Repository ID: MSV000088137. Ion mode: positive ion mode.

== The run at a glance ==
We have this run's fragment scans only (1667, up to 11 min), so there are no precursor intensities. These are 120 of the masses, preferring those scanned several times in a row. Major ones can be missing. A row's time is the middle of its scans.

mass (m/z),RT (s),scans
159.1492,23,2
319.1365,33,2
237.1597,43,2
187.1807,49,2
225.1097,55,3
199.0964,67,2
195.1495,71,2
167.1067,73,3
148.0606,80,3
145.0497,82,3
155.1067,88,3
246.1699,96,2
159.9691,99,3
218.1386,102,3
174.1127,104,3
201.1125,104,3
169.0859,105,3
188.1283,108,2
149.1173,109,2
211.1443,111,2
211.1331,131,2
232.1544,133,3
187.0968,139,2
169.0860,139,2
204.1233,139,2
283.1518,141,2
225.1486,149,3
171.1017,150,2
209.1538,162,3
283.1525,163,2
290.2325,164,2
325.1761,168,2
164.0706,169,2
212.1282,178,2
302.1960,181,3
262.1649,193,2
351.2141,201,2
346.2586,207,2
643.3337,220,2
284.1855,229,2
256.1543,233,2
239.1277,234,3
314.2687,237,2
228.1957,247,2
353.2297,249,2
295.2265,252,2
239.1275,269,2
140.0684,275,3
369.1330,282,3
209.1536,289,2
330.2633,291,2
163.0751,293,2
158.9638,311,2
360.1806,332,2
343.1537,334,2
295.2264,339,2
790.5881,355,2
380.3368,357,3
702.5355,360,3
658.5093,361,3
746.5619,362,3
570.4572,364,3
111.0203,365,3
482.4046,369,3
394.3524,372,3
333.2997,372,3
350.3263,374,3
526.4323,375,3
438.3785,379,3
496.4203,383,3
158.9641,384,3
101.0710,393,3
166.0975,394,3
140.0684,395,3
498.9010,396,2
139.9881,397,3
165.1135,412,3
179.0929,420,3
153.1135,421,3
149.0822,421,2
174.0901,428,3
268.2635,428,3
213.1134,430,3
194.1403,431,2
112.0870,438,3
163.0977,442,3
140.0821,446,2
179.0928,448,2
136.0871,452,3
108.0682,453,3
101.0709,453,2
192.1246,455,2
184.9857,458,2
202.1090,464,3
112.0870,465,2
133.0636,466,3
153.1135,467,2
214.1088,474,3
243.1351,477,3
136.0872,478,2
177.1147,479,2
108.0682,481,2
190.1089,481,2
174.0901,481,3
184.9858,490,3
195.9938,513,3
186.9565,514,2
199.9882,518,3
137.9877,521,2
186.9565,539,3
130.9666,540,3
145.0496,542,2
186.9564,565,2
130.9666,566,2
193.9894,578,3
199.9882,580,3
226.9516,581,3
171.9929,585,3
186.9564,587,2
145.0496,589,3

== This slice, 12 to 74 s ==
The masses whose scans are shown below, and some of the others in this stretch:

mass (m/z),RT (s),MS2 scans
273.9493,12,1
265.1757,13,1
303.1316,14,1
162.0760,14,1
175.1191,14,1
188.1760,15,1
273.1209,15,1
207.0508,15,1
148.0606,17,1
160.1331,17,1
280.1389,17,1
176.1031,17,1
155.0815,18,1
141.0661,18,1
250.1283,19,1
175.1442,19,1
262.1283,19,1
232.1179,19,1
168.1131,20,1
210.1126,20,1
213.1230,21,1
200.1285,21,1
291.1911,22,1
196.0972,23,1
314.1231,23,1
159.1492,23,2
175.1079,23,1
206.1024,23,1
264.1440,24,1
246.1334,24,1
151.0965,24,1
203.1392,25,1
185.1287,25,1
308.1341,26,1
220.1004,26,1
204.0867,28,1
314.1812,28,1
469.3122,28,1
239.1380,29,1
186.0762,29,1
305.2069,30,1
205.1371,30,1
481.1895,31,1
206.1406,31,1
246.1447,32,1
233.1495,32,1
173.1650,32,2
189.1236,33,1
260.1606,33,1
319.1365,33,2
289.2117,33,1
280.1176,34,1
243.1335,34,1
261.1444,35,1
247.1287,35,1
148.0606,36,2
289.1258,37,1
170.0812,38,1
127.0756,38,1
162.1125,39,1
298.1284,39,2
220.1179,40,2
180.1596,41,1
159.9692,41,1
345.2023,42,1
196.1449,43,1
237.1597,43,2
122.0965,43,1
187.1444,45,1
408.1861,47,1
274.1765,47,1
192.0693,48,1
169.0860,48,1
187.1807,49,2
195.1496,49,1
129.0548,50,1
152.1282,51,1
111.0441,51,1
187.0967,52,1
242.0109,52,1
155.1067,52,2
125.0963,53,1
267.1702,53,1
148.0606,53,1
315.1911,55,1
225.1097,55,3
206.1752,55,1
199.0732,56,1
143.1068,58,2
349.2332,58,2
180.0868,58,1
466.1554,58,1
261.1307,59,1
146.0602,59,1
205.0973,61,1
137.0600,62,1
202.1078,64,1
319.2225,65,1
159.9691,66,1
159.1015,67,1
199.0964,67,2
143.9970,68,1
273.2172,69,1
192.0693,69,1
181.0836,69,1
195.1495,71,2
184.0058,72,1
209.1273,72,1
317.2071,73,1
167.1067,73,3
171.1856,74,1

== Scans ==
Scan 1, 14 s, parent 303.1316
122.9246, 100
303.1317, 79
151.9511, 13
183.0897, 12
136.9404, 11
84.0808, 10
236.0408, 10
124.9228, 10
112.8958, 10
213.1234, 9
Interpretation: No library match. No formula scored well. By mass alone: 84.0808 C5H10N+.

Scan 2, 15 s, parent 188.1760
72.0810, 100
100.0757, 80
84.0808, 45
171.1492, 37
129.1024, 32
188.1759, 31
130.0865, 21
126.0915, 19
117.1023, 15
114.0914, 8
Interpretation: [M+H]+ of N1-Acetylspermidine (C9H21N3O); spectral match. CC(=O)NCCCNCCCCN. Belongs to Carboximidic acids and derivatives.
Annotated peaks: 188.1759 = precursor; 171.1492 = C9H19N2O+ (NH3 lost); 129.1024 = C6H13N2O+ (piece *CNCCCNC(C)=O); 117.1023 = C5H13N2O+ (piece *NCCCNC(C)=O); 114.0914 = C6H12NO+ (C3H10N2 lost); 100.0757 = C5H10NO+ (piece *CCCNC(C)=O); 84.0808 = C5H10N+; 72.0810 = C4H10N+ (piece *CCCCN)

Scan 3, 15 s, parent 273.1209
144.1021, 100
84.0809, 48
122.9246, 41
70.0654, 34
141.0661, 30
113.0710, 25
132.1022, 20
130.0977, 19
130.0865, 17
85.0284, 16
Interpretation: Likely formula C10H22N2O4 ([M+K]+, ion C10H22KN2O4+). Another ion of the same compound would help confirm this. Estimated probability 0.81.
Annotated peaks: 144.1021 = C7H14NO2+; 141.0661 = C6H9N2O2+; 132.1022 = C6H14NO2+; 130.0865 = C6H12NO2+; 113.0710 = C5H9N2O+; 85.0284 = C4H5O2+; 84.0809 = C5H10N+; 70.0654 = C4H8N+

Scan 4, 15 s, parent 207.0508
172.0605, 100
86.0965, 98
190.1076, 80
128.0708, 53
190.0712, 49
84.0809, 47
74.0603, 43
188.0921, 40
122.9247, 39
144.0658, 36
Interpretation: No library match. No formula scored well. By mass alone: 172.0605 C7H10NO4+, 144.0658 C6H10NO3+, 128.0708 C6H10NO2+.

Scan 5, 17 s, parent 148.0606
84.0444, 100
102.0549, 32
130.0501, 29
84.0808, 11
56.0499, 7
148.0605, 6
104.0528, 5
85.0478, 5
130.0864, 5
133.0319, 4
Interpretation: Neutral formula C5H9NO4 ([M+H]+); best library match glutamic acid, SMILES NC(CCC(=O)O)C(=O)O.
Annotated peaks: 148.0605 = precursor; 130.0501 = C5H8NO3+ (H2O lost); 102.0549 = C4H8NO2+ (CH2O2 lost); 84.0444 = C4H6NO+ (CH2O2 + H2O lost); 56.0499 = C3H6N+ (C2H4O4 lost)

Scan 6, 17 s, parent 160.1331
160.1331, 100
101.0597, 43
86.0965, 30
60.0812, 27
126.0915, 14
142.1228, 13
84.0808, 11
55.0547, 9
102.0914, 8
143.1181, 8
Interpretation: Composition C8H18NO2+; not identified further. Estimated probability 1.00.
Annotated peaks: 160.1331 = precursor; 142.1228 = C8H16NO+ (H2O lost); 126.0915 = C7H12NO+; 102.0914 = C5H12NO+ (C3H6O lost); 101.0597 = C5H9O2+ (C3H9N lost); 86.0965 = C5H12N+ (C3H6O2 lost); 84.0808 = C5H10N+ (C3H8O2 lost); 60.0812 = C3H10N+; 55.0547 = C4H7+

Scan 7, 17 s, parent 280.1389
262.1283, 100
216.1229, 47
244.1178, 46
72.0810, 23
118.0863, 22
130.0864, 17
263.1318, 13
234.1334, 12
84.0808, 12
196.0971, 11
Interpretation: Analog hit: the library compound | CC(C)(C)C(N)C(=O)OCC(=O)C(O)C(O)C(O)CO | [M+H]+ | delta -14.0157 | -CH2. That gives C11H21NO7 ([M+H]+). Treat the relationship as a lead only.
Annotated peaks: 262.1283 = C11H20NO6+ (H2O lost); 244.1178 = C11H18NO5+ (2 H2O lost); 234.1334 = C10H20NO5+ (CH2O2 lost); 216.1229 = C10H18NO4+ (CH2O2 + H2O lost); 196.0971 = C10H14NO3+; 130.0864 = C6H12NO2+; 118.0863 = C5H12NO2+; 84.0808 = C5H10N+; 72.0810 = C4H10N+

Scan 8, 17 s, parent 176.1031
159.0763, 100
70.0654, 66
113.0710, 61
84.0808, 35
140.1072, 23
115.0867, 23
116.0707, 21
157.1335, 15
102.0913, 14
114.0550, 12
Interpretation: C6H13N3O3, [M+H]+: Citrulline or an isomer (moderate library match). OC(=O)C(N)CCCNC(N)=O. Compound class: Organic acids and derivatives > Carboxylic acids and derivatives.
Annotated peaks: 159.0763 = C6H11N2O3+ (NH3 lost); 116.0707 = C5H10NO2+ (CH4N2O lost); 115.0867 = C5H11N2O+ (CH3NO2 lost); 114.0550 = C5H8NO2+ (CH6N2O lost); 113.0710 = C5H9N2O+ (CH5NO2 lost); 70.0654 = C4H8N+

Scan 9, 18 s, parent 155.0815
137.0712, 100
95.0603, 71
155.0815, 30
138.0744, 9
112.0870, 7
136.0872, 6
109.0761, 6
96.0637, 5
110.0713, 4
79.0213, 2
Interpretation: Composition C7H11N2O2+; not identified further. Estimated probability 1.00.
Annotated peaks: 155.0815 = precursor; 137.0712 = C7H9N2O+ (H2O lost); 109.0761 = C6H9N2+ (CH2O2 lost); 95.0603 = C5H7N2+ (C2H4O2 lost)

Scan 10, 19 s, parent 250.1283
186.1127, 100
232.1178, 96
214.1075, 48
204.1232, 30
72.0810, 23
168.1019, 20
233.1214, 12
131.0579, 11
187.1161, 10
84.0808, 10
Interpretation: Likely formula C10H19NO6 ([M+H]+, ion C10H20NO6+). Estimated probability 0.99. Likely class: Carboxylic acids and derivatives.
Annotated peaks: 232.1178 = C10H18NO5+ (H2O lost); 214.1075 = C10H16NO4+ (2 H2O lost); 204.1232 = C9H18NO4+ (CH2O2 lost); 186.1127 = C9H16NO3+ (CH2O2 + H2O lost); 168.1019 = C9H14NO2+; 84.0808 = C5H10N+; 72.0810 = C4H10N+
Candidates for C10H19NO6 [M+H]+, with the chance of each: CC(C)C(NCC1(O)OCC(O)C1O)C(=O)O (in silico) (14%); CC(C)C(NCC(=O)C(O)C(O)CO)C(=O)O (13%); O=C(O)CCCCNCC1(O)OCC(O)C1O (4%); none of these (69%)

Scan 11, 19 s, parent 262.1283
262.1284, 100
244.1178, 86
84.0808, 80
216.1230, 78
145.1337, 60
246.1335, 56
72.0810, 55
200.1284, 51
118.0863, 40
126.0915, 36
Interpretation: Comes out with scan 7, and together they fit one molecule, C11H21NO7, as [M+H]+ there and [M+H-H2O]+ here. So this ion is probably C11H20NO6+.
Annotated peaks: 262.1284 = precursor; 244.1178 = C11H18NO5+ (H2O lost); 216.1230 = C10H18NO4+ (CH2O2 lost); 200.1284 = C10H18NO3+ (CH2O3 lost); 126.0915 = C7H12NO+; 118.0863 = C5H12NO2+; 84.0808 = C5H10N+; 72.0810 = C4H10N+

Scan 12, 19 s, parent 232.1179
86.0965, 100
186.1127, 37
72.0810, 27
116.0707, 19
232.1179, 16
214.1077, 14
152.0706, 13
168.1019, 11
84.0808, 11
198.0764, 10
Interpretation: Comes out with scan 10, and the two masses fit one molecule, C10H19NO6, as [M+H]+ there and [M+H-H2O]+ here. That would make the ion C10H18NO5+.
Annotated peaks: 232.1179 = precursor; 214.1077 = C10H16NO4+ (H2O lost); 198.0764 = C9H12NO4+; 186.1127 = C9H16NO3+ (CH2O2 lost); 168.1019 = C9H14NO2+ (CH2O2 + H2O lost); 152.0706 = C8H10NO2+; 116.0707 = C5H10NO2+; 86.0965 = C5H12N+; 84.0808 = C5H10N+; 72.0810 = C4H10N+

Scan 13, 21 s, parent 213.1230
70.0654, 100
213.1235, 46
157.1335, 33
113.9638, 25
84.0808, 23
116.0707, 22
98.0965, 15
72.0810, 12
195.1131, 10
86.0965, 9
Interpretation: Likely formula C10H16N2O3 ([M+H]+, ion C10H17N2O3+). Estimated probability 0.98. Likely class: Carboxylic acids and derivatives.
Annotated peaks: 213.1235 = precursor; 195.1131 = C10H15N2O2+ (H2O lost); 157.1335 = C8H17N2O+ (C2O2 lost); 116.0707 = C5H10NO2+ (C5H7NO lost); 98.0965 = C6H12N+; 86.0965 = C5H12N+; 84.0808 = C5H10N+; 72.0810 = C4H10N+; 70.0654 = C4H8N+
Candidates for C10H16N2O3 [M+H]+, with the chance of each: Pro-Pro, O=C(O)C1CCCN1C(=O)C1CCCN1 (44%); 2-cyclopropyl-2-(pyrrolidine-2-carbonylamino)acetic acid, O=C(NC(C(=O)O)C1CC1)C1CCCN1 (3%); none of these (53%)

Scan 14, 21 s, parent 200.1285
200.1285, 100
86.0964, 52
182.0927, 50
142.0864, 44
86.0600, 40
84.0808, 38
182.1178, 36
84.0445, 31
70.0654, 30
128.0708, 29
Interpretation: Composition C10H18NO3+; not identified further. Estimated probability 0.98.
Annotated peaks: 200.1285 = precursor; 182.1178 = C10H16NO2+ (H2O lost); 142.0864 = C7H12NO2+ (C3H6O lost); 128.0708 = C6H10NO2+ (C4H8O lost); 86.0964 = C5H12N+; 86.0600 = C4H8NO+; 84.0808 = C5H10N+; 84.0445 = C4H6NO+; 70.0654 = C4H8N+

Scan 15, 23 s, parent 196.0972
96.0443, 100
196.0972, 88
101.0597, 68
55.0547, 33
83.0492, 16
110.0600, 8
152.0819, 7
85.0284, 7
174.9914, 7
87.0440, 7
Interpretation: Elutes with scan 13, and the two masses fit one molecule, C10H16N2O3, as [M+H]+ there and [M+H-NH3]+ here. So this ion is probably C10H14NO3+.
Annotated peaks: 196.0972 = precursor; 110.0600 = C6H8NO+ (C4H6O2 lost); 101.0597 = C5H9O2+ (C5H5NO lost); 96.0443 = C5H6NO+; 87.0440 = C4H7O2+; 85.0284 = C4H5O2+; 83.0492 = C5H7O+; 55.0547 = C4H7+
Candidates for C10H13NO3 [M+H]+, with the chance of each: 5-(4-oxo-1-pyridinyl)pentanoic acid, O=C(O)CCCCn1ccc(=O)cc1 (14%); O=C([O-])CCCC[n+]1cccc(O)c1 (in silico) (3%); none of these (83%)

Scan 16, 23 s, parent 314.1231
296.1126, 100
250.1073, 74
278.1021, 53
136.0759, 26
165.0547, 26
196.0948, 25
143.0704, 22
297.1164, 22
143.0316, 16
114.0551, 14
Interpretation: Likely formula C14H19NO7 ([M+H]+, ion C14H20NO7+). Estimated probability 0.96. Likely class: Carboxylic acids and derivatives.
Annotated peaks: 296.1126 = C14H18NO6+ (H2O lost); 278.1021 = C14H16NO5+ (2 H2O lost); 250.1073 = C13H16NO4+ (CH2O2 + H2O lost); 165.0547 = C9H9O3+; 143.0704 = C7H11O3+; 136.0759 = C8H10NO+; 114.0551 = C5H8NO2+
Candidates for C14H19NO7 [M+H]+, with the chance of each: O=C(O)C(Cc1ccc(O)cc1)NCC1(O)OCC(O)C1O (in silico) (13%); O=C(O)C(Cc1ccc(O)cc1)NCC(=O)C(O)C(O)CO (in silico) (6%); none of these (81%)

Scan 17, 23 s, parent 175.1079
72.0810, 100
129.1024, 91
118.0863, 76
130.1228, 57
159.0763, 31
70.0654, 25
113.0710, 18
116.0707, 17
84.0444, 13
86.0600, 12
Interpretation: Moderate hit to Gly-Val, CC(C)C(NC(=O)CN)C(=O)O; C7H14N2O3 as [M+H]+. The formula is firmer than the structure.
Annotated peaks: 159.0763 = C6H11N2O3+ (CH4 lost); 129.1024 = C6H13N2O+ (CH2O2 lost); 118.0863 = C5H12NO2+ (C2H3NO lost); 116.0707 = C5H10NO2+ (C2H5NO lost); 113.0710 = C5H9N2O+ (C2H6O2 lost); 84.0444 = C4H6NO+ (C3H9NO2 lost); 72.0810 = C4H10N+; 70.0654 = C4H8N+

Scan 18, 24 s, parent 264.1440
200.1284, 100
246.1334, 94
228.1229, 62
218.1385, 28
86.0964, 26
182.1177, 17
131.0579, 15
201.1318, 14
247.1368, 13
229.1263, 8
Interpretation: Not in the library, but it fragments like a known compound (CC(C)CC(NC(C=O)C(O)C(O)C(O)CO)C(=O)O) offset by -30.0106 = -CH2O. That gives C11H21NO6 ([M+H]+). The formula is firmer than the structure.
Annotated peaks: 246.1334 = C11H20NO5+ (H2O lost); 228.1229 = C11H18NO4+ (2 H2O lost); 218.1385 = C10H20NO4+ (CH2O2 lost); 200.1284 = C10H18NO3+ (CH2O2 + H2O lost); 182.1177 = C10H16NO2+; 86.0964 = C5H12N+

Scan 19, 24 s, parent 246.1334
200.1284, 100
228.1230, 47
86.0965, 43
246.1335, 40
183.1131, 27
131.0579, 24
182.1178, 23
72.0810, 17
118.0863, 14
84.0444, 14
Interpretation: Appears at about the same time as scan 18, and the two masses fit one molecule, C11H21NO6, as [M+H]+ there and [M+H-H2O]+ here. So this ion is probably C11H20NO5+.
Annotated peaks: 246.1335 = precursor; 228.1230 = C11H18NO4+ (H2O lost); 200.1284 = C10H18NO3+ (CH2O2 lost); 182.1178 = C10H16NO2+ (CH2O2 + H2O lost); 118.0863 = C5H12NO2+; 86.0965 = C5H12N+; 84.0444 = C4H6NO+; 72.0810 = C4H10N+

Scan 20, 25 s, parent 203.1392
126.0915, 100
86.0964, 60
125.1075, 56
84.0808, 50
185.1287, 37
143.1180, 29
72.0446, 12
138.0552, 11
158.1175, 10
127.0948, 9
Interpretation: Composition C9H19N2O3+; not identified further. Estimated probability 0.99.
Annotated peaks: 185.1287 = C9H17N2O2+ (H2O lost); 158.1175 = C8H16NO2+ (CH3NO lost); 143.1180 = C7H15N2O+ (C2H4O2 lost); 126.0915 = C7H12NO+ (C2H7NO2 lost); 125.1075 = C7H13N2+ (C2H6O3 lost); 86.0964 = C5H12N+; 84.0808 = C5H10N+; 72.0446 = C3H6NO+

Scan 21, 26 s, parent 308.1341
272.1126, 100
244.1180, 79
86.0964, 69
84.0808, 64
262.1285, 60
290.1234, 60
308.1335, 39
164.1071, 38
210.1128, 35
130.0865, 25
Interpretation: Likely formula C12H21NO8 ([M+H]+, ion C12H22NO8+). Estimated probability 0.95.
Annotated peaks: 308.1335 = precursor; 290.1234 = C12H20NO7+ (H2O lost); 272.1126 = C12H18NO6+ (2 H2O lost); 262.1285 = C11H20NO6+ (CH2O2 lost); 244.1180 = C11H18NO5+ (CH2O2 + H2O lost); 210.1128 = C11H16NO3+; 164.1071 = C10H14NO+; 130.0865 = C6H12NO2+; 86.0964 = C5H12N+; 84.0808 = C5H10N+

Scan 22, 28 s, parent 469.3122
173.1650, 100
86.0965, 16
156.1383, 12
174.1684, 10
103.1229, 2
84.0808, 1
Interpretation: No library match. Ranked ion formulas (unconfirmed): C21H45N2O9+, score 0.20; C21H38N10NaO+, score 0.09. By mass alone: 173.1650 C9H21N2O+, 156.1383 C9H18NO+, 86.0965 C5H12N+.

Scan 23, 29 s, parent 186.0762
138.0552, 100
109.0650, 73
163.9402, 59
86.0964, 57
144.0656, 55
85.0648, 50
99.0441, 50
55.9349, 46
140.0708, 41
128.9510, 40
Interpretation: Composition C8H12NO4+; not identified further. Estimated probability 0.97.
Annotated peaks: 144.0656 = C6H10NO3+ (C2H2O lost); 140.0708 = C7H10NO2+ (CH2O2 lost); 138.0552 = C7H8NO2+ (CH4O2 lost); 109.0650 = C7H9O+ (CH3NO3 lost); 99.0441 = C5H7O2+ (C3H5NO2 lost); 86.0964 = C5H12N+ (C3O4 lost); 85.0648 = C5H9O+

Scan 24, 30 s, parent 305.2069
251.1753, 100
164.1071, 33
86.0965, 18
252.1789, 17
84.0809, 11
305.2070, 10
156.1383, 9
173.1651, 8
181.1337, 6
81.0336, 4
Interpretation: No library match. Ranked ion formulas (unconfirmed): C14H29N2O5+, score 0.71. The first would be C14H28N2O5 as [M+H]+. If C14H29N2O5+: assigned ions: 251.1753 C14H23N2O2+, 173.1651 C9H21N2O+, 164.1071 C10H14NO+, 156.1383 C9H18NO+, 86.0965 C5H12N+, 84.0809 C5H10N+. Neutral losses: 3 H2O to 251.1753.

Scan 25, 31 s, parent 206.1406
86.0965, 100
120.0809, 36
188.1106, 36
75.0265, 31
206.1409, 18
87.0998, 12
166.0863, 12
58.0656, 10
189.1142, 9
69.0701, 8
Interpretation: Likely formula C9H20N2OS ([M+H]+, ion C9H21N2OS+). Estimated probability 0.90. Likely class: Carboximidic acids and derivatives. The selected precursor is its M+1 isotope peak.

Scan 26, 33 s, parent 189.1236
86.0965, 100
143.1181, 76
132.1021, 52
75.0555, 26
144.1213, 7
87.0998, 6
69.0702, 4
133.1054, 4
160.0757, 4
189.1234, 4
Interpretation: Composition C8H17N2O3+; not identified further. Estimated probability 1.00.
Annotated peaks: 189.1234 = precursor; 143.1181 = C7H15N2O+ (CH2O2 lost); 132.1021 = C6H14NO2+ (C2H3NO lost); 86.0965 = C5H12N+; 75.0555 = C2H7N2O+; 69.0702 = C5H9+

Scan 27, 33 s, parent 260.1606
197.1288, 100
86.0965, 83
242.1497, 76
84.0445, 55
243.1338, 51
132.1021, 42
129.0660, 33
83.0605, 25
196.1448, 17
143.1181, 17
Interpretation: Likely formula C11H21N3O4 ([M+H]+, ion C11H22N3O4+). Estimated probability 0.99.
Annotated peaks: 243.1338 = C11H19N2O4+ (NH3 lost); 242.1497 = C11H20N3O3+ (H2O lost); 197.1288 = C10H17N2O2+ (CH5NO2 lost); 196.1448 = C10H18N3O+ (CH2O2 + H2O lost); 143.1181 = C7H15N2O+; 132.1021 = C6H14NO2+; 129.0660 = C5H9N2O2+; 86.0965 = C5H12N+; 84.0445 = C4H6NO+; 83.0605 = C4H7N2+
Candidates for C11H21N3O4 [M+H]+, with the chance of each: Gln-Ile, CCC(C)C(NC(=O)C(N)CCC(N)=O)C(=O)O (10%); Gln-Leu, CC(C)CC(NC(=O)C(N)CCC(N)=O)C(=O)O (6%); none of these (84%)

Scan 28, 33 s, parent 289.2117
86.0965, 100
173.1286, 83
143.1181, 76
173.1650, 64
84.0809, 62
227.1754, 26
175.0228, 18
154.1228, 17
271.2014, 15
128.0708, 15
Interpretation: Ion formula probably C14H29N2O4+. Estimated probability 0.59.
Annotated peaks: 271.2014 = C14H27N2O3+ (H2O lost); 227.1754 = C12H23N2O2+ (C2H6O2 lost); 173.1650 = C9H21N2O+; 173.1286 = C8H17N2O2+; 154.1228 = C9H16NO+; 143.1181 = C7H15N2O+; 128.0708 = C6H10NO2+; 86.0965 = C5H12N+; 84.0809 = C5H10N+

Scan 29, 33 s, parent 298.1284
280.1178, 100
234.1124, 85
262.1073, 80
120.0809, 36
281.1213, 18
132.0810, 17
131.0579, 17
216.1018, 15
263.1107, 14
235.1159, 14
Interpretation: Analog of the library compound (O=CC(NC(Cc1ccccc1)C(=O)O)C(O)C(O)C(O)CO); mass difference -30.0106, -CH2O. Ion C14H20NO6+, neutral C14H19NO6. The link is tentative.
Annotated peaks: 280.1178 = C14H18NO5+ (H2O lost); 262.1073 = C14H16NO4+ (2 H2O lost); 234.1124 = C13H16NO3+ (CH2O2 + H2O lost); 216.1018 = C13H14NO2+; 132.0810 = C9H10N+; 120.0809 = C8H10N+

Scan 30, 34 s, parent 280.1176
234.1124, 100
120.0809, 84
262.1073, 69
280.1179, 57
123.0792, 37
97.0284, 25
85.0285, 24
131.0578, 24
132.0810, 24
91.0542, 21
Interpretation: Composition C14H18NO5+; not identified further. Estimated probability 0.99. Likely class: Carboxylic acids and derivatives.
Annotated peaks: 280.1179 = precursor; 262.1073 = C14H16NO4+ (H2O lost); 234.1124 = C13H16NO3+ (CH2O2 lost); 132.0810 = C9H10N+; 120.0809 = C8H10N+; 97.0284 = C5H5O2+; 91.0542 = C7H7+; 85.0285 = C4H5O2+

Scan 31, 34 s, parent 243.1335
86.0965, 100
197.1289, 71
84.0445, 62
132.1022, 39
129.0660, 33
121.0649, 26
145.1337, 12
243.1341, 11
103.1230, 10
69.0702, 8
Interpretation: Comes out with scan 27, and the two masses fit one molecule, C11H21N3O4, as [M+H]+ there and [M+H-NH3]+ here. So this ion is probably C11H19N2O4+.
Annotated peaks: 243.1341 = precursor; 197.1289 = C10H17N2O2+ (CH2O2 lost); 132.1022 = C6H14NO2+; 129.0660 = C5H9N2O2+; 86.0965 = C5H12N+; 84.0445 = C4H6NO+; 69.0702 = C5H9+

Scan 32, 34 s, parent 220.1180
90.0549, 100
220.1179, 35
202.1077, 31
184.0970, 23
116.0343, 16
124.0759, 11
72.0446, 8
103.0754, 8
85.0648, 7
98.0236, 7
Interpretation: pantothenic acid, C9H17NO5, [M+H]+, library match (level 2). SMILES CC(C)(CO)C(O)C(=O)NCCC(=O)O.
Annotated peaks: 220.1179 = precursor; 202.1077 = C9H16NO4+ (H2O lost); 184.0970 = C9H14NO3+ (2 H2O lost); 124.0759 = C7H10NO+; 116.0343 = C4H6NO3+ (piece *C(=O)NCCC(=O)O); 103.0754 = C5H11O2+ (piece *C(O)C(C)(C)CO); 98.0236 = C4H4NO2+; 90.0549 = C3H8NO2+; 85.0648 = C5H9O+; 72.0446 = C3H6NO+

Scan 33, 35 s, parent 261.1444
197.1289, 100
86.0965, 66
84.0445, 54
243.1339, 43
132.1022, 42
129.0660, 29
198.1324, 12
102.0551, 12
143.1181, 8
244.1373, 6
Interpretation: Likely formula C11H20N2O5 ([M+H]+, ion C11H21N2O5+). Estimated probability 0.98. Likely class: Carboxylic acids and derivatives.
Annotated peaks: 243.1339 = C11H19N2O4+ (H2O lost); 197.1289 = C10H17N2O2+ (CH2O2 + H2O lost); 143.1181 = C7H15N2O+; 132.1022 = C6H14NO2+; 129.0660 = C5H9N2O2+; 102.0551 = C4H8NO2+; 86.0965 = C5H12N+; 84.0445 = C4H6NO+
Candidates for C11H20N2O5 [M+H]+, with the chance of each: glutamylisoleucine, CCC(C)C(NC(=O)C(N)CCC(=O)O)C(=O)O (43%); Glu-Leu, CC(C)CC(NC(=O)C(N)CCC(=O)O)C(=O)O (3%); gamma-Glu-Ile, CCC(C)C(NC(=O)CCC(N)C(=O)O)C(=O)O (3%); none of these (51%)

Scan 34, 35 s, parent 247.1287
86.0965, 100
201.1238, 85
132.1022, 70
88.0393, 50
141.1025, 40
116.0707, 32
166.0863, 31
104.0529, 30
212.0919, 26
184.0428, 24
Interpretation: Neutral formula C10H18N2O5 ([M+H]+); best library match aspartylleucine, SMILES C(=O)(O)C(CC(C)C)NC(=O)C(N)CC(=O)O. No standard was run, so an isomer is possible.
Annotated peaks: 212.0919 = C10H14NO4+ (H2O + NH3 lost); 201.1238 = C9H17N2O3+ (CH2O2 lost); 166.0863 = C9H12NO2+; 141.1025 = C7H13N2O+; 132.1022 = C6H14NO2+; 116.0707 = C5H10NO2+; 88.0393 = C3H6NO2+; 86.0965 = C5H12N+

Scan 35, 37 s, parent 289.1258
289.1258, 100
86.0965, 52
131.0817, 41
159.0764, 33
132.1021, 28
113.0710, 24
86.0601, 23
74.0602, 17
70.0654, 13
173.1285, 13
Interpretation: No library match. No formula scored well. By mass alone: 173.1285 C8H17N2O2+, 159.0764 C6H11N2O3+, 132.1021 C6H14NO2+, 131.0817 C5H11N2O2+, 113.0710 C5H9N2O+, 86.0965 C5H12N+, 86.0601 C4H8NO+, 74.0602 C3H8NO+, 70.0654 C4H8N+.

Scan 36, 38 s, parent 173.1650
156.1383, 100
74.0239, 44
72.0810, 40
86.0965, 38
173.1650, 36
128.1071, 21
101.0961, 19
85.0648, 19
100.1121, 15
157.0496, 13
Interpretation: Likely formula C9H20N2O ([M+H]+, ion C9H21N2O+). Estimated probability 0.95.
Annotated peaks: 173.1650 = precursor; 156.1383 = C9H18NO+ (NH3 lost); 128.1071 = C7H14NO+ (C2H7N lost); 101.0961 = C6H13O+ (C3H8N2 lost); 100.1121 = C6H14N+ (C3H7NO lost); 86.0965 = C5H12N+ (C4H9NO lost); 85.0648 = C5H9O+ (C4H12N2 lost); 72.0810 = C4H10N+

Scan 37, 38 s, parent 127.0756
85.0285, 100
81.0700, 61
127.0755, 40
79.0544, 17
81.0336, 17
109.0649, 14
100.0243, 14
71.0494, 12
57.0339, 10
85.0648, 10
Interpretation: Composition C7H11O2+; not identified further. Estimated probability 1.00.
Annotated peaks: 127.0755 = precursor; 109.0649 = C7H9O+ (H2O lost); 85.0648 = C5H9O+ (C2H2O lost); 85.0285 = C4H5O2+ (C3H6 lost); 81.0700 = C6H9+ (CH2O2 lost); 81.0336 = C5H5O+ (C2H6O lost); 79.0544 = C6H7+ (CH4O2 lost); 71.0494 = C4H7O+ (C3H4O lost); 57.0339 = C3H5O+ (C4H6O lost)

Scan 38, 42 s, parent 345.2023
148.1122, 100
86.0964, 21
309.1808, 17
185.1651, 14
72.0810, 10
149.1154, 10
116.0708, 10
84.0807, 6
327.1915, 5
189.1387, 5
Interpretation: Ion formula probably C16H29N2O6+. Estimated probability 0.68.
Annotated peaks: 327.1915 = C16H27N2O5+ (H2O lost); 309.1808 = C16H25N2O4+ (2 H2O lost); 189.1387 = C12H17N2+; 185.1651 = C10H21N2O+; 148.1122 = C10H14N+; 116.0708 = C5H10NO2+; 86.0964 = C5H12N+; 84.0807 = C5H10N+; 72.0810 = C4H10N+

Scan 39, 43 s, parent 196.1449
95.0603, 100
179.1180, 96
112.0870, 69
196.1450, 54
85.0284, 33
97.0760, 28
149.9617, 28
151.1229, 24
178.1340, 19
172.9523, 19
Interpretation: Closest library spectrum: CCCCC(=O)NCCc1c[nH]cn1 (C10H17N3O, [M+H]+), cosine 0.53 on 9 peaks; too weak to name it. Ranked ion formulas (unconfirmed): C10H18N3O+, score 0.87. The first would be C10H17N3O as [M+H]+. If C10H18N3O+: peaks explained: 179.1180 C10H15N2O+, 178.1340 C10H16N3+, 151.1229 C9H15N2+, 112.0870 C5H10N3+, 97.0760 C5H9N2+, 95.0603 C5H7N2+. Neutral losses: NH3 to 179.1180, H2O to 178.1340, CH3NO to 151.1229.

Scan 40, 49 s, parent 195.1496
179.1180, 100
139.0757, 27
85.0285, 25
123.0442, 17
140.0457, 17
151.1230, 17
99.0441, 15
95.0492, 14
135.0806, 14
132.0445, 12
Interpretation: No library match. No formula scored well. By mass alone: 151.1230 C9H15N2+, 135.0806 C9H11O+, 95.0492 C6H7O+.

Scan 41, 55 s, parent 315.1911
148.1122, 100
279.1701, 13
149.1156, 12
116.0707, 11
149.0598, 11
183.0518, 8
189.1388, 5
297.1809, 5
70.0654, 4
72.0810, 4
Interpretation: Likely formula C15H26N2O5 ([M+H]+, ion C15H27N2O5+). This scan alone may not settle the call. Estimated probability 0.81.
Annotated peaks: 297.1809 = C15H25N2O4+ (H2O lost); 279.1701 = C15H23N2O3+ (2 H2O lost); 189.1388 = C12H17N2+; 149.0598 = C9H9O2+; 148.1122 = C10H14N+; 116.0707 = C5H10NO2+; 72.0810 = C4H10N+; 70.0654 = C4H8N+

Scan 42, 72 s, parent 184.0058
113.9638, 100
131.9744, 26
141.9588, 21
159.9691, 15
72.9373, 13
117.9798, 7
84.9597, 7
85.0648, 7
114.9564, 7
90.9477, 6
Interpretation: Likely inorganic or metal-containing ion. Estimated probability 0.80.

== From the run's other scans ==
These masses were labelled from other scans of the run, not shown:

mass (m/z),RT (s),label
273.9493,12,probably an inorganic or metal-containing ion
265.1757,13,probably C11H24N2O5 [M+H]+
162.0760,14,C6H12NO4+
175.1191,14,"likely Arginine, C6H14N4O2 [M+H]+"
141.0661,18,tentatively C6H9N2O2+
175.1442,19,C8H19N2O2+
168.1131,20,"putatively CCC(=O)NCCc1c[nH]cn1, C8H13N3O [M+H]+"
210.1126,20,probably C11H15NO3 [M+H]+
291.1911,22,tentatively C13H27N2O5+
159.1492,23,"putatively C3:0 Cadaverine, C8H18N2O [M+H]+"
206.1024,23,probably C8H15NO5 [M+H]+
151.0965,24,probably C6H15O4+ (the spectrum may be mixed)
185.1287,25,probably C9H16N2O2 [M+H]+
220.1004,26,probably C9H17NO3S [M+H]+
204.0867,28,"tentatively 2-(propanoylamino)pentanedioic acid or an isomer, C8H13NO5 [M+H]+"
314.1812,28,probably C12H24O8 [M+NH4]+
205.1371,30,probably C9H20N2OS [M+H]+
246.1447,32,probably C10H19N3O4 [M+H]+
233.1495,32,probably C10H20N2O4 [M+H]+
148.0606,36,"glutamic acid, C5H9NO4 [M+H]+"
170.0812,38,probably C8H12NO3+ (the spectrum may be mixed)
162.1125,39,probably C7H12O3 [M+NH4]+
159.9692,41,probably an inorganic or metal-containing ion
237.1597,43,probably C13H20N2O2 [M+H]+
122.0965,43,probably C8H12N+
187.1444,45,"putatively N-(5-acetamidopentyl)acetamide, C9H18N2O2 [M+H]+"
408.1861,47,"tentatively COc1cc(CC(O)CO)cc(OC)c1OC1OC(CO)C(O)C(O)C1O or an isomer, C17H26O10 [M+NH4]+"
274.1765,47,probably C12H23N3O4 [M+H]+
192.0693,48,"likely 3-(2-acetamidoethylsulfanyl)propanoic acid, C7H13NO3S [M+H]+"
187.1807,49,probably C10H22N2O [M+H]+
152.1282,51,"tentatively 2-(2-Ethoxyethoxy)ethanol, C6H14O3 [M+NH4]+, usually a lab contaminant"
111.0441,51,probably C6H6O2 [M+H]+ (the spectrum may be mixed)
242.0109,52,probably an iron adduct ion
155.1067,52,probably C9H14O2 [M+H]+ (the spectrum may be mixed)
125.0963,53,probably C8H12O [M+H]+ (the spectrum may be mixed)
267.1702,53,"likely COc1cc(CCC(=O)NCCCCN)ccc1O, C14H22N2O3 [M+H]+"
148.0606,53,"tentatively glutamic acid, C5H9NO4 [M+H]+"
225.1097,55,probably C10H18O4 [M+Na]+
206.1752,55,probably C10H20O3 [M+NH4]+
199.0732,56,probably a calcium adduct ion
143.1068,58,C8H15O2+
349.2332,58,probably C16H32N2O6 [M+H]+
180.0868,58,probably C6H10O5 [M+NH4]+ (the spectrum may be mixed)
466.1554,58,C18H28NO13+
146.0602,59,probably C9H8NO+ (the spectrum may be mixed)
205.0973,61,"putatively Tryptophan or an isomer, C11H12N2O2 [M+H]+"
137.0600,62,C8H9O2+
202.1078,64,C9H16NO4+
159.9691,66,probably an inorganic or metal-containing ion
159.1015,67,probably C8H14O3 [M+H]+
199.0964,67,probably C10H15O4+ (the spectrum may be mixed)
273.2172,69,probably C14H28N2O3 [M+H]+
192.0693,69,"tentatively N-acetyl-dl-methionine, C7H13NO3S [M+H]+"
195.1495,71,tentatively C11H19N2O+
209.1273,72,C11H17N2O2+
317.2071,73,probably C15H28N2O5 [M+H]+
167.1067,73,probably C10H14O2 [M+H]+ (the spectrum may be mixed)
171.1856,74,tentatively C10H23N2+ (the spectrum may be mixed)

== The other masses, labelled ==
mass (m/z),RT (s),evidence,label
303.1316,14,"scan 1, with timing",probably [M+K]+ of the molecule that gives 265.1757 (C11H24N2O5)
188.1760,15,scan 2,"putatively N1-Acetylspermidine, C9H21N3O [M+H]+"
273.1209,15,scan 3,probably C10H22N2O4 [M+K]+
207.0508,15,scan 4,unlabelled
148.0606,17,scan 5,"putatively glutamic acid, C5H9NO4 [M+H]+"
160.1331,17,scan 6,C8H18NO2+
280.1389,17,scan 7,probably C11H21NO7 [M+H]+
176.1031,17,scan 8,"tentatively Citrulline or an isomer, C6H13N3O3 [M+H]+"
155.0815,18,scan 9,C7H11N2O2+
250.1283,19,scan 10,probably C10H19NO6 [M+H]+
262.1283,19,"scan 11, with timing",probably [M+H-H2O]+ of the molecule that gives 280.1389 (C11H21NO7)
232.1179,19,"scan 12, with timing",probably [M+H-H2O]+ of the molecule that gives 250.1283 (C10H19NO6)
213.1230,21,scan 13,probably C10H16N2O3 [M+H]+
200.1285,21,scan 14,C10H18NO3+
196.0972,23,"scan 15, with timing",probably [M+H-NH3]+ of the molecule that gives 213.1230 (C10H16N2O3)
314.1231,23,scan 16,probably C14H19NO7 [M+H]+
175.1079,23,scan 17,"tentatively Gly-Val or an isomer, C7H14N2O3 [M+H]+"
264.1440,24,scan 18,probably C11H21NO6 [M+H]+
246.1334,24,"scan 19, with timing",probably [M+H-H2O]+ of the molecule that gives 264.1440 (C11H21NO6)
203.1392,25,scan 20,C9H19N2O3+
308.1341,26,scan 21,probably C12H21NO8 [M+H]+
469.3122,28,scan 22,unlabelled
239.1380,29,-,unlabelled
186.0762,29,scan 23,C8H12NO4+
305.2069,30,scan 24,unlabelled
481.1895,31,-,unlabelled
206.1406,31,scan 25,perhaps an isotope peak of C9H21N2OS+
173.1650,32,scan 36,probably C9H20N2O [M+H]+
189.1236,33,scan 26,C8H17N2O3+
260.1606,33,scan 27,probably C11H21N3O4 [M+H]+
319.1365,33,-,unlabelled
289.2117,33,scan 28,tentatively C14H29N2O4+
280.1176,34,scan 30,C14H18NO5+
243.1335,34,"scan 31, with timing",probably [M+H-NH3]+ of the molecule that gives 260.1606 (C11H21N3O4)
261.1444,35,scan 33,probably C11H20N2O5 [M+H]+
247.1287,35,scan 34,"putatively aspartylleucine or an isomer, C10H18N2O5 [M+H]+"
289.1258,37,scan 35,unlabelled
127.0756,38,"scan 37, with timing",probably [M+H-H2O]+ of the molecule that gives 162.1125 (C7H12O3)
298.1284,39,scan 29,C14H20NO6+
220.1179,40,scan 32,"putatively pantothenic acid, C9H17NO5 [M+H]+"
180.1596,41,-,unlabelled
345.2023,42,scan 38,tentatively C16H29N2O6+
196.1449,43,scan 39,unlabelled
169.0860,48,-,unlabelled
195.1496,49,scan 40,unlabelled
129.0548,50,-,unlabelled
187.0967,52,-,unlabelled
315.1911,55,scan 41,probably C15H26N2O5 [M+H]+
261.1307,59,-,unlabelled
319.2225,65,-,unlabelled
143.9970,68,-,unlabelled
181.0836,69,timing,probably [M+Na]+ of the molecule that gives 159.1015 (C8H14O3)
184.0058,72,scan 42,probably an inorganic or metal-containing ion

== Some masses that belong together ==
- At 13 s, 2 masses probably come from one molecule, C11H24N2O5: 265.1757 [M+H]+ and 303.1316 [M+K]+.
- At 17 s, 2 masses probably come from one molecule, C11H21NO7: 280.1389 [M+H]+ and 262.1283 [M+H-H2O]+.
- At 19 s, 2 masses probably come from one molecule, C10H19NO6: 250.1283 [M+H]+ and 232.1179 [M+H-H2O]+.
- At 21 s, 2 masses probably come from one molecule, C10H16N2O3: 213.1230 [M+H]+ and 196.0972 [M+H-NH3]+.
- At 24 s, 2 masses probably come from one molecule, C11H21NO6: 264.1440 [M+H]+ and 246.1334 [M+H-H2O]+.
- At 33 s, 2 masses probably come from one molecule, C11H21N3O4: 260.1606 [M+H]+ and 243.1335 [M+H-NH3]+.
- At 39 s, 2 masses probably come from one molecule, C7H12O3: 162.1125 [M+NH4]+ and 127.0756 [M+H-H2O]+.
- At 67 s, 2 masses probably come from one molecule, C8H14O3: 159.1015 [M+H]+ and 181.0836 [M+Na]+.